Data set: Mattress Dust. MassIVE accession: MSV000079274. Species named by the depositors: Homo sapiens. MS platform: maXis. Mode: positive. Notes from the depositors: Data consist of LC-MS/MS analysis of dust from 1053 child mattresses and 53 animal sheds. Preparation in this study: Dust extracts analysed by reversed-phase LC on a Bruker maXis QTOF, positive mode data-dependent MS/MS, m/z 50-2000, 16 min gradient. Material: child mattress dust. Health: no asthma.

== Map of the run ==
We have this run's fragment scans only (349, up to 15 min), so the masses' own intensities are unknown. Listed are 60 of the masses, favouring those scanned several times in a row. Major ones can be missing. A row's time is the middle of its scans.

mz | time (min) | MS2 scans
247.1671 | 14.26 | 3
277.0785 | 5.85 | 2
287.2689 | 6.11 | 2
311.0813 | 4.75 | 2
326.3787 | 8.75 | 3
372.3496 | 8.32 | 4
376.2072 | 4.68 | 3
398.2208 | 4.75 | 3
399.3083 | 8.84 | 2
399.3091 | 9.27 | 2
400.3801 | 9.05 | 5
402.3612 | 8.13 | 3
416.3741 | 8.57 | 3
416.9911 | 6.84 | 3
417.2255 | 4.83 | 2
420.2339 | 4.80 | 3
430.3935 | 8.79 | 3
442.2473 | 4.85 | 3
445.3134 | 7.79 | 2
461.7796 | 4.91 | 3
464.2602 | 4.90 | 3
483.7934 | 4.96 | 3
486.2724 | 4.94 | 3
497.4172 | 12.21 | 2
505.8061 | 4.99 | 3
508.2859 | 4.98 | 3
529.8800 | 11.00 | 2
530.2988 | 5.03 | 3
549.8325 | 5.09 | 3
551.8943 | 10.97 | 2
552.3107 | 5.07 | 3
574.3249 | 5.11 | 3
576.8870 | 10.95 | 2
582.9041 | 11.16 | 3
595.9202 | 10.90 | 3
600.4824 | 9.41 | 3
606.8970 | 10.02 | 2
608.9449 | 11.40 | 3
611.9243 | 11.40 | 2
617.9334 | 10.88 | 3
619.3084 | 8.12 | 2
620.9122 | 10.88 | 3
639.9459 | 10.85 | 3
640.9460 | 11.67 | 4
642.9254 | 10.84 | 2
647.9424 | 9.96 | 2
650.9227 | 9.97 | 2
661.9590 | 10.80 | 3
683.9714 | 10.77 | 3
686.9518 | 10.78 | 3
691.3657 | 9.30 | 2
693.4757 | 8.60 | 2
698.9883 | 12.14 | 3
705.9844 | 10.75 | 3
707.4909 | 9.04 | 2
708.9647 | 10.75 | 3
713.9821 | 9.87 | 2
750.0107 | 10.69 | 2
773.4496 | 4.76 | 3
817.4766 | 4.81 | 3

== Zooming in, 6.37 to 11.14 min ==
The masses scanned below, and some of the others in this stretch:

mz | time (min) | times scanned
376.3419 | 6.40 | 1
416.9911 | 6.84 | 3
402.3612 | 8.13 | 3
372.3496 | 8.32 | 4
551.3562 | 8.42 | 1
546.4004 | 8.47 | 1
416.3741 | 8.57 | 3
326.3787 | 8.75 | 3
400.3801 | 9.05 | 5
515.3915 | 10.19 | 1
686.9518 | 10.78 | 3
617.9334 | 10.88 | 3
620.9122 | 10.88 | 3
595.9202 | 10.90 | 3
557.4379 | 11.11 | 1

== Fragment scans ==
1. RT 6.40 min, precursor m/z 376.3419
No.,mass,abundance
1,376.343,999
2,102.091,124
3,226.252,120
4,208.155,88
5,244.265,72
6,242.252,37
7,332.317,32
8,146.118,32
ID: Composition C21H46NO4+; not identified further. Likely class: Organonitrogen compounds.
Peaks:
  m/z 376.343 precursor
  m/z 332.317 C19H42NO3+
  m/z 244.265 C15H34NO+
  m/z 226.252 C15H32N+
  m/z 208.155 C9H22NO4+
  m/z 146.118 C7H16NO2+
  m/z 102.091 C5H12NO+

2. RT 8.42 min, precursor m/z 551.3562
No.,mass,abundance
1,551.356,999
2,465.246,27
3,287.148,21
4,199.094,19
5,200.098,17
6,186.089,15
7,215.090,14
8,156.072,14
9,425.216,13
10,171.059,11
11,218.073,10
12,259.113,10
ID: Ion C29H52NaO8+, likely [M+Na]+ of C29H52O8; structure open.
Possible structures for C29H52O8 [M+Na]+ (probability):
  CCCCCCC(C)(C)c1ccc(OCCOCCOCCOCCOCCOCCOCCO)cc1, p=15%
  CCC(C)(C)CC(C)(C)c1ccc(OCCOCCOCCOCCOCCOCCOCCO)cc1 (in silico), p=5%
  not listed, p=80%
Peaks:
  m/z 551.356 precursor
  m/z 465.246 C23H38NaO8+
  m/z 425.216 C20H34NaO8+

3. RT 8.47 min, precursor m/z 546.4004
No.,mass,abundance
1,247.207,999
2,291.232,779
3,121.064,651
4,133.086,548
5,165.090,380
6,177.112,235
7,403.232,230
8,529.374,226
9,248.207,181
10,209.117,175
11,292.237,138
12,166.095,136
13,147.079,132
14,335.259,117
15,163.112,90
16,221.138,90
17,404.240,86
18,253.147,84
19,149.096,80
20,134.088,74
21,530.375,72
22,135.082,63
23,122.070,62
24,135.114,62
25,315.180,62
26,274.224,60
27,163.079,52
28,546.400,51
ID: Elutes with scan 2, and the two masses fit one molecule, C29H52O8, as [M+Na]+ there and [M+NH4]+ here. Tentatively CCCCCCCCCc1ccc(OCCOCCOCCOCCOCCOCCOCCO)cc1 or a related isomer (C29H52O8, [M+NH4]+).
Possible structures for C29H52O8 [M+NH4]+ (probability):
  CCCCCCCCCc1ccc(OCCOCCOCCOCCOCCOCCOCCO)cc1, p=21%
  CCCCCCC(C)(C)c1ccc(OCCOCCOCCOCCOCCOCCOCCO)cc1, p=17%
  not listed, p=62%
Peaks:
  m/z 546.400 precursor
  m/z 529.374 C29H53O8+
  m/z 403.232 C20H35O8+
  m/z 315.180 C16H27O6+
  m/z 291.232 C19H31O2+
  m/z 247.207 C17H27O+
  m/z 209.117 C12H17O3+
  m/z 165.090 C10H13O2+
  m/z 163.112 C11H15O+
  m/z 149.096 C10H13O+
  m/z 147.079 C10H11O+
  m/z 135.082 C9H11O+
  m/z 121.064 C8H9O+

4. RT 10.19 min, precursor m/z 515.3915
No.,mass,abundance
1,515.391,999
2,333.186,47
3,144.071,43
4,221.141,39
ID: Ion C27H56NaO7+, likely [M+Na]+ of C27H56O7; structure open. Another ion of the same compound would help confirm this.
Peaks:
  m/z 515.391 precursor
  m/z 333.186 C14H30NaO7+

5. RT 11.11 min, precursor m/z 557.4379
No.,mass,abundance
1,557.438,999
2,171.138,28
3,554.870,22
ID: Ion C30H62NaO7+, likely [M+Na]+ of C30H62O7; structure open. Likely class: Organooxygen compounds. Another ion of the same compound would help confirm this.
Peaks:
  m/z 557.438 precursor
  m/z 171.138 C10H19O2+

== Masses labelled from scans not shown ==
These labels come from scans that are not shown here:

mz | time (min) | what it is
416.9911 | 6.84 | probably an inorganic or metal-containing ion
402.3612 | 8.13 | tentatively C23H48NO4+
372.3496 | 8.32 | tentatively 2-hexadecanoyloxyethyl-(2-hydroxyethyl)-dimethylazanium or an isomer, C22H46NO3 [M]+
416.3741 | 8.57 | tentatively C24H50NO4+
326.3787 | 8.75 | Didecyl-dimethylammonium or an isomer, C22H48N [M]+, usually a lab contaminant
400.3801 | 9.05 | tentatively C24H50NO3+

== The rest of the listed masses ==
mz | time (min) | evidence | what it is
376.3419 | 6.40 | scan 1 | C21H46NO4+
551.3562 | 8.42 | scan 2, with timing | probably [M+Na]+ of the molecule that gives 546.4004 (tentatively CCCCCCCCCc1ccc(OCCOCCOCCOCCOCCOCCOCCO)cc1 or an isomer), usually a lab contaminant
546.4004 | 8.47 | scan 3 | tentatively CCCCCCCCCc1ccc(OCCOCCOCCOCCOCCOCCOCCO)cc1 or an isomer, C29H52O8 [M+NH4]+, usually a lab contaminant
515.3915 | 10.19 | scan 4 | probably C27H56O7 [M+Na]+
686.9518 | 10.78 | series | probably a PEG-type polymer or detergent, one of a series 44.026 Da apart in neutral mass
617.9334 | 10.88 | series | probably a PEG-type polymer or detergent, one of a series 44.026 Da apart in neutral mass
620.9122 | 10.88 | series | probably a PEG-type polymer or detergent, one of a series 44.026 Da apart in neutral mass
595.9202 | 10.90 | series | probably a PEG-type polymer or detergent, one of a series 44.026 Da apart in neutral mass
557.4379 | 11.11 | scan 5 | probably C30H62O7 [M+Na]+

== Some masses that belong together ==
- At 8.47 min, 2 masses probably come from one molecule, tentatively CCCCCCCCCc1ccc(OCCOCCOCCOCCOCCOCCOCCO)cc1 or an isomer (C29H52O8), usually a lab contaminant: 546.4004 [M+NH4]+ and 551.3562 [M+Na]+.